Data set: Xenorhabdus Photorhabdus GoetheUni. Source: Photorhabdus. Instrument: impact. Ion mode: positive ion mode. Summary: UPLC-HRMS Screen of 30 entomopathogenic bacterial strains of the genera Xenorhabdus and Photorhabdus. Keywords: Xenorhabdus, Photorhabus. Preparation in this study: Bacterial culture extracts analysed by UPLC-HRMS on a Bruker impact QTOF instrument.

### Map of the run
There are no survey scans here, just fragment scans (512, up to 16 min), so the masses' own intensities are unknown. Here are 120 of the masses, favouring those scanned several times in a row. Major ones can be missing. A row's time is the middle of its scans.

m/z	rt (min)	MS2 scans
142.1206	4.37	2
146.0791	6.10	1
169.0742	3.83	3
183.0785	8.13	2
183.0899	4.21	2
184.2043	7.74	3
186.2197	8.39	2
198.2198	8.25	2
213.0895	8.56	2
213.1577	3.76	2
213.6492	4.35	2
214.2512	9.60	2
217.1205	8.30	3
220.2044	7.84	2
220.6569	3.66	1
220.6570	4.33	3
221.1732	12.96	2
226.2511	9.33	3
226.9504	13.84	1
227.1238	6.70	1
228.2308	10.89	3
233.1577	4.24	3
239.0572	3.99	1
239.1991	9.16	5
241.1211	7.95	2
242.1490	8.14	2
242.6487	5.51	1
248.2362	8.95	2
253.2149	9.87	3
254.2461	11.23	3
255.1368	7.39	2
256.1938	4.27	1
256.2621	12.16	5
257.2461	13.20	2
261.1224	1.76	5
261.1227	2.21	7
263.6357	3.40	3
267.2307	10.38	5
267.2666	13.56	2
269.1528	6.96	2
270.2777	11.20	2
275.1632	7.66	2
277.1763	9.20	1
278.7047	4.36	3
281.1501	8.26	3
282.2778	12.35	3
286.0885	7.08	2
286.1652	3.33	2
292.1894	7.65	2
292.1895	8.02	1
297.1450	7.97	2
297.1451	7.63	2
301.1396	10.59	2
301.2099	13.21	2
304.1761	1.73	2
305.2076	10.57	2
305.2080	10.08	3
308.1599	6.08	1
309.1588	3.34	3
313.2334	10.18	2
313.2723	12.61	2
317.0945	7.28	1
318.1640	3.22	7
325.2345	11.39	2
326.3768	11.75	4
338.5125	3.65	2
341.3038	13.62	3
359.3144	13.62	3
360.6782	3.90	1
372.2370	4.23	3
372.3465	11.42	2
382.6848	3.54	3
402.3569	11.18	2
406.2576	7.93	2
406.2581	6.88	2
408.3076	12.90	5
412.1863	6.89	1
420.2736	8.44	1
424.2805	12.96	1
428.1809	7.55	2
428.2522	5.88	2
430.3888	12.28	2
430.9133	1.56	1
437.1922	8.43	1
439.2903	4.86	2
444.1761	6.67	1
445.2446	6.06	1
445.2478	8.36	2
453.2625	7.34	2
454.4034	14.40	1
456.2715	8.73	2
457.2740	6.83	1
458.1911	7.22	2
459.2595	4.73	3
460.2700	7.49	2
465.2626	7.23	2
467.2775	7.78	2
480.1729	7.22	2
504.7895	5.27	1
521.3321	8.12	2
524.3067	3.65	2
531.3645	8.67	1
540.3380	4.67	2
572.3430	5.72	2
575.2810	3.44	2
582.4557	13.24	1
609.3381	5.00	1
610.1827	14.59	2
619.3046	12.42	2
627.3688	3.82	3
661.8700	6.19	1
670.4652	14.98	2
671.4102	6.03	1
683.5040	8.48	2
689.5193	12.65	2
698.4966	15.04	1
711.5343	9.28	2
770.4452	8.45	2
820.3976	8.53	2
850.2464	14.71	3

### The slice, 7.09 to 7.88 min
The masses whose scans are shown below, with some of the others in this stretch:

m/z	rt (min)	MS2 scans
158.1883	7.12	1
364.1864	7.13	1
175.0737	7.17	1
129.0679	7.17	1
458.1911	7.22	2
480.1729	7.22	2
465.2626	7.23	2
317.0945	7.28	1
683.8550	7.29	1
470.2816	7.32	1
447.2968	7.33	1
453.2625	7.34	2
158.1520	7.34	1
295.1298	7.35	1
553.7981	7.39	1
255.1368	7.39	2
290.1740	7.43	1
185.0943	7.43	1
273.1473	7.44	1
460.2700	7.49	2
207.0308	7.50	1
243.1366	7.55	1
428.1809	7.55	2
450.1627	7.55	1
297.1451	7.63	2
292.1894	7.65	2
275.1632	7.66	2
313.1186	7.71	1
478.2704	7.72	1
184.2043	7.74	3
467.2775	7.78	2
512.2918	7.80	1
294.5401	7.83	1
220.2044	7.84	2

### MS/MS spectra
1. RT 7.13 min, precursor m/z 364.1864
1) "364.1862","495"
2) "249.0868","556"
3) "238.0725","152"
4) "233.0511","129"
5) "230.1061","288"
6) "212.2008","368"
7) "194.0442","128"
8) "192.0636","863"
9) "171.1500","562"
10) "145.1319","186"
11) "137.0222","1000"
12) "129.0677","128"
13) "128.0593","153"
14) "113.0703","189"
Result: Small ions: 113.0703 C5H9N2O+.

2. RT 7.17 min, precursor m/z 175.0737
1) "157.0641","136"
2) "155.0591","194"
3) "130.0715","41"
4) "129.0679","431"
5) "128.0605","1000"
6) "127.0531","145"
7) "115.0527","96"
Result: Ion formula probably C11H11O2+. This scan alone may not settle the call.
Peak assignments:
m/z 115.0527 C9H7+ loss of C2H4O2
m/z 127.0531 C10H7+ loss of CH4O2
m/z 129.0679 C10H9+ loss of CH2O2
m/z 157.0641 C11H9O+ loss of H2O

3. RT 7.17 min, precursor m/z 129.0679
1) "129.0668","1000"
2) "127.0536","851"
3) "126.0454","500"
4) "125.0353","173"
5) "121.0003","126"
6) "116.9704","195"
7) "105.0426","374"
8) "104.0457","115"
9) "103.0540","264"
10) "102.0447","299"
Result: Ion formula probably C10H9+. This scan alone may not settle the call.

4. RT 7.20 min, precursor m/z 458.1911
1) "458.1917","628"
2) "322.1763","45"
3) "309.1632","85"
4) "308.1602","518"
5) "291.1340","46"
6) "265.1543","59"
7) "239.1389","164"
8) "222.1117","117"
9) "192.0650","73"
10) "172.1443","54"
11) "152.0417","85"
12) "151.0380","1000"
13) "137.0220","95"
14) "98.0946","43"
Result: C23H28N3O7+; most likely C23H27N3O7 as [M+H]+. No structure assigned. Class: Benzene and substituted derivatives.
Candidates for C23H27N3O7 [M+H]+, with the chance of each:
0.11 COc1cccc(C(=O)NCCCCNC(=O)C2N=C(c3cccc(O)c3O)OC2C)c1O (in silico)
0.89 not listed
Peak assignments:
m/z 98.0946 C6H12N+
m/z 137.0220 C7H5O3+
m/z 151.0380 C8H7O3+
m/z 192.0650 C10H10NO3+
m/z 222.1117 C12H16NO3+
m/z 458.1917 precursor

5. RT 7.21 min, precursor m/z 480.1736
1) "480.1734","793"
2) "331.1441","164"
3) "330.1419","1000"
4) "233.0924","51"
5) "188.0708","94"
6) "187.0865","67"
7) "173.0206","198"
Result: Comes out with scan 4, and together they fit one molecule, C23H27N3O7, as [M+H]+ there and [M+Na]+ here. That would make the ion C23H27N3NaO7+.
Peak assignments:
m/z 187.0865 C11H11N2O+
m/z 188.0708 C11H10NO2+
m/z 480.1734 precursor

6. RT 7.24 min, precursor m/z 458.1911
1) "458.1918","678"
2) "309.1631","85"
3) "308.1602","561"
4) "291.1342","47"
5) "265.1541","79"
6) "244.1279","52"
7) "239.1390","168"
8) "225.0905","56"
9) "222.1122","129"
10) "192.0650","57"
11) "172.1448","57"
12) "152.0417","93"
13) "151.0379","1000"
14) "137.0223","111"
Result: C23H28N3O7+; most likely C23H27N3O7 as [M+H]+. No structure assigned. Class: Benzene and substituted derivatives.
Candidates for C23H27N3O7 [M+H]+, with the chance of each:
0.11 COc1cccc(C(=O)NCCCCNC(=O)C2N=C(c3cccc(O)c3O)OC2C)c1O (in silico)
0.89 not listed
Peak assignments:
m/z 137.0223 C7H5O3+
m/z 151.0379 C8H7O3+
m/z 192.0650 C10H10NO3+
m/z 222.1122 C12H16NO3+
m/z 225.0905 C15H13O2+
m/z 244.1279 C10H18N3O4+
m/z 458.1918 precursor

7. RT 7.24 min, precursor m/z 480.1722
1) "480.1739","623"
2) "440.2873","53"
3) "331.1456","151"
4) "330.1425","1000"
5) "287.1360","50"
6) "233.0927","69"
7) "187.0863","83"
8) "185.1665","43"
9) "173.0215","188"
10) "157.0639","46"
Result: Appears at about the same time as scan 4, and the two masses fit one molecule, C23H27N3O7, as [M+H]+ there and [M+Na]+ here. That would make the ion C23H27N3NaO7+.
Peak assignments:
m/z 157.0639 C11H9O+
m/z 187.0863 C11H11N2O+
m/z 480.1739 precursor

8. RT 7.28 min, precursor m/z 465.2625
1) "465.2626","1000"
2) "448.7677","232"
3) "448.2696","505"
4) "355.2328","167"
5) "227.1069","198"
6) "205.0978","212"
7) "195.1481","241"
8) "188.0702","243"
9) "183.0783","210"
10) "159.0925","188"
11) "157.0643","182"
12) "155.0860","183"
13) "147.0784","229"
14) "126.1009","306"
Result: Not annotated.

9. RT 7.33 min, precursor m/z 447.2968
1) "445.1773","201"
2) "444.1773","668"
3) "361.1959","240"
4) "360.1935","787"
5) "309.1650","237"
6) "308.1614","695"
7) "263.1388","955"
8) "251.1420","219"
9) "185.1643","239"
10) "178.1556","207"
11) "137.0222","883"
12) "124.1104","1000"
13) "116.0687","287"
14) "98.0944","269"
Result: Small ions: 116.0687 C5H10NO2+, 98.0944 C6H12N+.

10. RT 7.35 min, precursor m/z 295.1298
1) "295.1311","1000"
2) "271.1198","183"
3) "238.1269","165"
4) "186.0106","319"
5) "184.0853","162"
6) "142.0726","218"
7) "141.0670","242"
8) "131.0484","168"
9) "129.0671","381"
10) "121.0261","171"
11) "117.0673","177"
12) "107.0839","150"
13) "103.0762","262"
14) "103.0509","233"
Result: The ion is C17H20NaO3+. Another ion of the same compound would help confirm this.

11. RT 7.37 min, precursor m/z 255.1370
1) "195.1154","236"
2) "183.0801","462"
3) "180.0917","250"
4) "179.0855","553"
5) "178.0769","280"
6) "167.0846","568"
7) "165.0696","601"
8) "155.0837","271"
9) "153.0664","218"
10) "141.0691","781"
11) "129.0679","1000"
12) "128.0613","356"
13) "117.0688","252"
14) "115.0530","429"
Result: The ion is C17H19O2+.
Peak assignments:
m/z 115.0530 C9H7+
m/z 117.0688 C9H9+
m/z 129.0679 C10H9+
m/z 141.0691 C11H9+
m/z 155.0837 C12H11+
m/z 165.0696 C13H9+ loss of C4H10O2
m/z 167.0846 C13H11+ loss of C4H8O2
m/z 179.0855 C14H11+ loss of C3H8O2
m/z 183.0801 C13H11O+ loss of C4H8O
m/z 195.1154 C15H15+ loss of C2H4O2

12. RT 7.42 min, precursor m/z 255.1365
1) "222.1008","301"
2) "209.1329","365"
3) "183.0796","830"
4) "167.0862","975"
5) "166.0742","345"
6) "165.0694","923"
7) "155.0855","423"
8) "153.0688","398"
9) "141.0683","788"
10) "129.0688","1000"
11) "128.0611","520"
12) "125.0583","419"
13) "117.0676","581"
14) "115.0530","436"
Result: The ion is C17H19O2+.
Peak assignments:
m/z 115.0530 C9H7+
m/z 117.0676 C9H9+
m/z 125.0583 C7H9O2+
m/z 129.0688 C10H9+
m/z 141.0683 C11H9+
m/z 153.0688 C12H9+
m/z 155.0855 C12H11+
m/z 165.0694 C13H9+ loss of C4H10O2
m/z 183.0796 C13H11O+ loss of C4H8O
m/z 209.1329 C16H17+ loss of CH2O2

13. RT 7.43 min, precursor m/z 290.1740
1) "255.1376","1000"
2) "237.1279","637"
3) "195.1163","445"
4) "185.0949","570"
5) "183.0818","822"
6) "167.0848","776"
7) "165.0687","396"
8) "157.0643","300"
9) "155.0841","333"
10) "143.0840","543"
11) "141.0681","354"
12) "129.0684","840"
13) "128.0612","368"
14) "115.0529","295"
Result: The ion is C17H24NO3+.
Peak assignments:
m/z 115.0529 C9H7+
m/z 129.0684 C10H9+
m/z 141.0681 C11H9+
m/z 143.0840 C11H11+
m/z 155.0841 C12H11+
m/z 157.0643 C11H9O+
m/z 185.0949 C13H13O+
m/z 195.1163 C15H15+
m/z 237.1279 C17H17O+ loss of 2 H2O + NH3
m/z 255.1376 C17H19O2+ loss of H2O + NH3

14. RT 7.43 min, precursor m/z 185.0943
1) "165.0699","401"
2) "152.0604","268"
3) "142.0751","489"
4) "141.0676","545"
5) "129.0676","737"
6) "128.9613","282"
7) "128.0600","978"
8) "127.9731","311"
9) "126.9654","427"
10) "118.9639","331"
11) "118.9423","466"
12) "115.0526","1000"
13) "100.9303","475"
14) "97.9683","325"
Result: Ion formula probably C13H13O+. Some main peaks are unassigned, so the spectrum may be mixed.

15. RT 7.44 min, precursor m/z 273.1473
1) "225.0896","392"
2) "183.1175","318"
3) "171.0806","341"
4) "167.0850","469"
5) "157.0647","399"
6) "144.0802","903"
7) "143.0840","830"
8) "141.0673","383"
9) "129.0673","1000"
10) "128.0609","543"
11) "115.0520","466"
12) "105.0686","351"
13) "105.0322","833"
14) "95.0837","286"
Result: Ion formula probably C17H21O3+.
Peak assignments:
m/z 95.0837 C7H11+
m/z 105.0322 C7H5O+
m/z 105.0686 C8H9+
m/z 115.0520 C9H7+
m/z 129.0673 C10H9+
m/z 141.0673 C11H9+
m/z 143.0840 C11H11+
m/z 157.0647 C11H9O+
m/z 167.0850 C13H11+
m/z 171.0806 C12H11O+
m/z 225.0896 C15H13O2+

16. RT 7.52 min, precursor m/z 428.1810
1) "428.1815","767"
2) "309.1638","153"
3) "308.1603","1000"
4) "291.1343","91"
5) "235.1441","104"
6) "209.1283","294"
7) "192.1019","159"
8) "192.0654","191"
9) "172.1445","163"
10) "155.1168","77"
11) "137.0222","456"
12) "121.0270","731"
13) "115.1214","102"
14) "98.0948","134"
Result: C22H26N3O6+; most likely C22H25N3O6 as [M+H]+. No structure assigned.
Candidates for C22H25N3O6 [M+H]+, with the chance of each:
0.20 CC1OC(c2cccc(O)c2O)=NC1C(=O)NCCCCNC(=O)c1ccccc1O (in silico)
0.80 not listed
Peak assignments:
m/z 98.0948 C6H12N+
m/z 115.1214 C6H15N2+
m/z 121.0270 C7H5O2+
m/z 137.0222 C7H5O3+
m/z 155.1168 C8H15N2O+
m/z 192.0654 C10H10NO3+
m/z 192.1019 C11H14NO2+
m/z 428.1815 precursor

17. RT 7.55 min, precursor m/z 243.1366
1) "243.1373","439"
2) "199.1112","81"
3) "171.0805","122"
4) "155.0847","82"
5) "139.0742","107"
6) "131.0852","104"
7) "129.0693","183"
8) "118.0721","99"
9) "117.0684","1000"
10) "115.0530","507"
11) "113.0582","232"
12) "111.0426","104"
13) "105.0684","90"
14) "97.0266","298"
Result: The ion is C16H19O2+.
Peak assignments:
m/z 97.0266 C5H5O2+
m/z 105.0684 C8H9+
m/z 111.0426 C6H7O2+
m/z 113.0582 C6H9O2+
m/z 115.0530 C9H7+
m/z 117.0684 C9H9+
m/z 129.0693 C10H9+
m/z 131.0852 C10H11+
m/z 139.0742 C8H11O2+
m/z 155.0847 C12H11+ loss of C4H8O2
m/z 171.0805 C12H11O+ loss of C4H8O
m/z 199.1112 C14H15O+ loss of C2H4O
m/z 243.1373 precursor

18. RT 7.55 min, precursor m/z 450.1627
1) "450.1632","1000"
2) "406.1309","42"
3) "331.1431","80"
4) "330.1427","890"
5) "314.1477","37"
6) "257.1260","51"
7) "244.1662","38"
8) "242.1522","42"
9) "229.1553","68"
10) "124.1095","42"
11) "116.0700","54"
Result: Comes out with scan 16, and the two masses fit one molecule, C22H25N3O6, as [M+H]+ there and [M+Na]+ here. The ion is then C22H25N3NaO6+.
Peak assignments:
m/z 116.0700 C5H10NO2+
m/z 242.1522 C16H20NO+
m/z 406.1309 C20H21N3NaO5+ loss of C2H4O
m/z 450.1632 precursor

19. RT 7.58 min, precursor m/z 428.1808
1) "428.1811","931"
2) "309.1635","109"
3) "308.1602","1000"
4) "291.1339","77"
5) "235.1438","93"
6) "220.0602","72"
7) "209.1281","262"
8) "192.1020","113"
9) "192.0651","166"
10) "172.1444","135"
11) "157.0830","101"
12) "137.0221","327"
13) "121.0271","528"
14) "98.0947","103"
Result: C22H26N3O6+; most likely C22H25N3O6 as [M+H]+. No structure assigned. Class: Benzene and substituted derivatives.
Candidates for C22H25N3O6 [M+H]+, with the chance of each:
0.20 CC1OC(c2cccc(O)c2O)=NC1C(=O)NCCCCNC(=O)c1ccccc1O (in silico)
0.80 not listed
Peak assignments:
m/z 98.0947 C6H12N+
m/z 121.0271 C7H5O2+
m/z 137.0221 C7H5O3+
m/z 192.0651 C10H10NO3+
m/z 192.1020 C11H14NO2+
m/z 220.0602 C11H10NO4+
m/z 428.1811 precursor

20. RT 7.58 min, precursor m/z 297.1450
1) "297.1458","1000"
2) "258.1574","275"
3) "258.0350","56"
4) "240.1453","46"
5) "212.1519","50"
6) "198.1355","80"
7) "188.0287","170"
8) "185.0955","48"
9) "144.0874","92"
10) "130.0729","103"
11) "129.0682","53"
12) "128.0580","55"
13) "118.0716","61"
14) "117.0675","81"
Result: The ion is C17H22NaO3+. Another ion of the same compound would help confirm this.
Peak assignments:
m/z 129.0682 C10H9+
m/z 185.0955 C13H13O+
m/z 297.1458 precursor

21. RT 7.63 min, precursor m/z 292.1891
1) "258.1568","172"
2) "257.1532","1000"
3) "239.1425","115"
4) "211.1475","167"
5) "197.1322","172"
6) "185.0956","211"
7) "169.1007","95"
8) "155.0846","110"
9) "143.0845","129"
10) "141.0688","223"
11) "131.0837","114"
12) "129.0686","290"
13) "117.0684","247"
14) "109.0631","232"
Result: C17H26NO3+; most likely C17H22O3 as [M+NH4]+. No structure assigned.
Peak assignments:
m/z 109.0631 C7H9O+
m/z 117.0684 C9H9+
m/z 129.0686 C10H9+
m/z 131.0837 C10H11+
m/z 141.0688 C11H9+
m/z 143.0845 C11H11+
m/z 155.0846 C12H11+
m/z 197.1322 C15H17+
m/z 211.1475 C16H19+
m/z 239.1425 C17H19O+ loss of 2 H2O + NH3
m/z 257.1532 C17H21O2+ loss of H2O + NH3

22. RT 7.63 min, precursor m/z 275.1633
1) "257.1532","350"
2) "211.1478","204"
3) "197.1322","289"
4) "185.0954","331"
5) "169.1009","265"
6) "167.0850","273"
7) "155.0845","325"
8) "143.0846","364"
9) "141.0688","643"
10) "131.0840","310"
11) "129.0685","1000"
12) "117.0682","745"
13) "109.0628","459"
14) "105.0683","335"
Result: Appears at about the same time as scan 21, and together they fit one molecule, C17H22O3, as [M+NH4]+ there and [M+H]+ here. So this ion is probably C17H23O3+.
Peak assignments:
m/z 105.0683 C8H9+
m/z 109.0628 C7H9O+
m/z 117.0682 C9H9+
m/z 129.0685 C10H9+
m/z 131.0840 C10H11+
m/z 141.0688 C11H9+
m/z 143.0846 C11H11+
m/z 155.0845 C12H11+
m/z 169.1009 C13H13+
m/z 185.0954 C13H13O+ loss of C4H10O2
m/z 197.1322 C15H17+ loss of C2H6O3
m/z 211.1478 C16H19+ loss of CH2O2 + H2O
m/z 257.1532 C17H21O2+ loss of H2O

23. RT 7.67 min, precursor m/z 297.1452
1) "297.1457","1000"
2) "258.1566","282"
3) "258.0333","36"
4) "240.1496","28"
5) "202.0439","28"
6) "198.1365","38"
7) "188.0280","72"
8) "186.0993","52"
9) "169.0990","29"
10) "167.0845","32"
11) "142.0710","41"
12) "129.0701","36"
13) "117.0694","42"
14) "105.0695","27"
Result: Comes out with scan 21, and the two masses fit one molecule, C17H22O3, as [M+NH4]+ there and [M+Na]+ here. That would make the ion C17H22NaO3+.
Peak assignments:
m/z 105.0695 C8H9+
m/z 117.0694 C9H9+
m/z 129.0701 C10H9+
m/z 167.0845 C13H11+
m/z 297.1457 precursor

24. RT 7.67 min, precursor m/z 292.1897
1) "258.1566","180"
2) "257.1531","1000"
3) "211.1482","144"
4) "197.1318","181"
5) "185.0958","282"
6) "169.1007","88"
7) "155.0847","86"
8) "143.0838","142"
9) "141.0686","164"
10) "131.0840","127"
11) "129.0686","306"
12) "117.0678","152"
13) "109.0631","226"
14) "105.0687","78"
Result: C17H26NO3+; most likely C17H22O3 as [M+NH4]+. No structure assigned.
Peak assignments:
m/z 105.0687 C8H9+
m/z 109.0631 C7H9O+
m/z 117.0678 C9H9+
m/z 129.0686 C10H9+
m/z 131.0840 C10H11+
m/z 141.0686 C11H9+
m/z 143.0838 C11H11+
m/z 155.0847 C12H11+
m/z 197.1318 C15H17+
m/z 211.1482 C16H19+
m/z 257.1531 C17H21O2+ loss of H2O + NH3

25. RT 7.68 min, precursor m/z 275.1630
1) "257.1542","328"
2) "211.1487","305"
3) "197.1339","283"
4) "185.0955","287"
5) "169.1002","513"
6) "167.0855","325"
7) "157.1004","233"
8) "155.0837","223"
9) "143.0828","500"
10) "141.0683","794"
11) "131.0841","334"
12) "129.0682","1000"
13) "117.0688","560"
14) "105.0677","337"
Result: Appears at about the same time as scan 21, and together they fit one molecule, C17H22O3, as [M+NH4]+ there and [M+H]+ here. The ion is then C17H23O3+.
Peak assignments:
m/z 105.0677 C8H9+
m/z 117.0688 C9H9+
m/z 129.0682 C10H9+
m/z 131.0841 C10H11+
m/z 141.0683 C11H9+
m/z 143.0828 C11H11+
m/z 155.0837 C12H11+
m/z 157.1004 C12H13+
m/z 169.1002 C13H13+
m/z 185.0955 C13H13O+ loss of C4H10O2
m/z 257.1542 C17H21O2+ loss of H2O

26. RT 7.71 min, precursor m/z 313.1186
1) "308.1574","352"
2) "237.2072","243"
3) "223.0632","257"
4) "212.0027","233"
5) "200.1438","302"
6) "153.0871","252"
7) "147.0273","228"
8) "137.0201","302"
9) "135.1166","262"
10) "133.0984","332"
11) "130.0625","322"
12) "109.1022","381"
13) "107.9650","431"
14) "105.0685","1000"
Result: Elutes with scan 21, and the two masses fit one molecule, C17H22O3, as [M+NH4]+ there and [M+K]+ here. That would make the ion C17H22KO3+.

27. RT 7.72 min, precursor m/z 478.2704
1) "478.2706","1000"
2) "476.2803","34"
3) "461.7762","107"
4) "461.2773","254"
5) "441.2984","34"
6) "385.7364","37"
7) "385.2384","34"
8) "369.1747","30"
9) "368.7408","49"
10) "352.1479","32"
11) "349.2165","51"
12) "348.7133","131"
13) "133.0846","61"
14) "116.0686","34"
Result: Small ions: 116.0686 C5H10NO2+.

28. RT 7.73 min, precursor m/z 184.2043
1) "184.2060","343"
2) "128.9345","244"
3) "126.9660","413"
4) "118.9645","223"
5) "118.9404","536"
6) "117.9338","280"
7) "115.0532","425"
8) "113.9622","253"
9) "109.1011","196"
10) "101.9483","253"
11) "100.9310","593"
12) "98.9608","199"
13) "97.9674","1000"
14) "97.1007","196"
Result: Small ions: 97.1007 C7H13+.

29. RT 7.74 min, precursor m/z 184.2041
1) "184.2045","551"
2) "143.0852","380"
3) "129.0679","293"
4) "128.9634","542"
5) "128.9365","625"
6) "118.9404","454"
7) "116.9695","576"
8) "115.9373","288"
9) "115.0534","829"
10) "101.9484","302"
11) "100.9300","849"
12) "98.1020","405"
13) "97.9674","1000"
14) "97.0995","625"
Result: Small ions: 97.0995 C7H13+.

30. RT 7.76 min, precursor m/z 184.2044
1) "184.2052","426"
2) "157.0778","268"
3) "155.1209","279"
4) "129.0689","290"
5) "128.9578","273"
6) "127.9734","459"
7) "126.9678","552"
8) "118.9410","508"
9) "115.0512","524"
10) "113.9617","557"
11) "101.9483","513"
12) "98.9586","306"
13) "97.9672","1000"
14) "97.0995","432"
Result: Small ions: 97.0995 C7H13+.

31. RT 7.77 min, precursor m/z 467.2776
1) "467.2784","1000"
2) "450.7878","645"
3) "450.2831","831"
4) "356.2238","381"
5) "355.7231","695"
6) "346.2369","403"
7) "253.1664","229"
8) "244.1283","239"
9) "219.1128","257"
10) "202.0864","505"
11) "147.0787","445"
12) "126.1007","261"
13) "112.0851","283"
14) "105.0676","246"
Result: No annotation.

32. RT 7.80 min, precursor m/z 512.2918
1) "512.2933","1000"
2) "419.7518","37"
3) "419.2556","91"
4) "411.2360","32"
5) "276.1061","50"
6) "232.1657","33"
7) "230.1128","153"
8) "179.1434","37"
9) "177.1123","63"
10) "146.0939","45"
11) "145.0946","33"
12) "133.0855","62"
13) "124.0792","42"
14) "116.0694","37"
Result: Small ions: 145.0946 C6H13N2O2+, 116.0694 C5H10NO2+.

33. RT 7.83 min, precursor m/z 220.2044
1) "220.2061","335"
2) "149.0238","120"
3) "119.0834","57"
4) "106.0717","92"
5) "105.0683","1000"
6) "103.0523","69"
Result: Ion formula probably C15H26N+. This scan alone may not settle the call.
Peak assignments:
m/z 103.0523 C8H7+
m/z 105.0683 C8H9+
m/z 119.0834 C9H11+
m/z 220.2061 precursor

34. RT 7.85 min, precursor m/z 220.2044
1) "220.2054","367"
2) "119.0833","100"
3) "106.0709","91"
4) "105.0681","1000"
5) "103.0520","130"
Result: Ion formula probably C15H26N+. Class: Benzene and substituted derivatives.
Peak assignments:
m/z 103.0520 C8H7+
m/z 105.0681 C8H9+
m/z 119.0833 C9H11+
m/z 220.2054 precursor

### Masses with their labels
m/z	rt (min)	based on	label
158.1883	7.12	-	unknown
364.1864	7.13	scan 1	unknown
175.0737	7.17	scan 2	tentatively C11H11O2+
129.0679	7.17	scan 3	tentatively C10H9+
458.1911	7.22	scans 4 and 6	probably C23H27N3O7 [M+H]+
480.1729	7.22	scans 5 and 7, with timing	probably [M+Na]+ of the molecule that gives 458.1911 (C23H27N3O7)
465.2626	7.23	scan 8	unknown
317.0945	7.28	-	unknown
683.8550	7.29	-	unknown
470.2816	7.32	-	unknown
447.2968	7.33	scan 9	unknown
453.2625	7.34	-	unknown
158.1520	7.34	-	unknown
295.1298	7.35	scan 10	probably C17H20NaO3+
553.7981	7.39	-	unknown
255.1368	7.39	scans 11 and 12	C17H19O2+
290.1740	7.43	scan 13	C17H24NO3+
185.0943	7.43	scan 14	tentatively C13H13O+ (the spectrum may be mixed)
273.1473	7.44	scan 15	tentatively C17H21O3+
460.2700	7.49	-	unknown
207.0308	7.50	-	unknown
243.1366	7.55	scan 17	C16H19O2+
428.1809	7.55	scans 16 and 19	probably C22H25N3O6 [M+H]+
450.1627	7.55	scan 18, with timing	probably [M+Na]+ of the molecule that gives 428.1809 (C22H25N3O6)
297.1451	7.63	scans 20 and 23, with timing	probably [M+Na]+ of the molecule that gives 292.1894 (C17H22O3)
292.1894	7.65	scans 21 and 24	probably C17H22O3 [M+NH4]+
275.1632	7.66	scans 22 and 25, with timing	probably [M+H]+ of the molecule that gives 292.1894 (C17H22O3)
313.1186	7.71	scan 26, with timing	probably [M+K]+ of the molecule that gives 292.1894 (C17H22O3)
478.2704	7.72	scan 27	unknown
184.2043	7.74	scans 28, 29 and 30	unknown
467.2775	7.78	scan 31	unknown
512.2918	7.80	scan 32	unknown
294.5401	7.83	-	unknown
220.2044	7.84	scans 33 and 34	tentatively C15H26N+

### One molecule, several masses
- At 7.22 min, 2 masses probably come from one molecule, C23H27N3O7: 458.1911 [M+H]+ and 480.1729 [M+Na]+.
- At 7.55 min, 2 masses probably come from one molecule, C22H25N3O6: 428.1809 [M+H]+ and 450.1627 [M+Na]+.
- At 7.65 min, 4 masses probably come from one molecule, C17H22O3: 292.1894 [M+NH4]+, 275.1632 [M+H]+, 297.1451 [M+Na]+ and 313.1186 [M+K]+.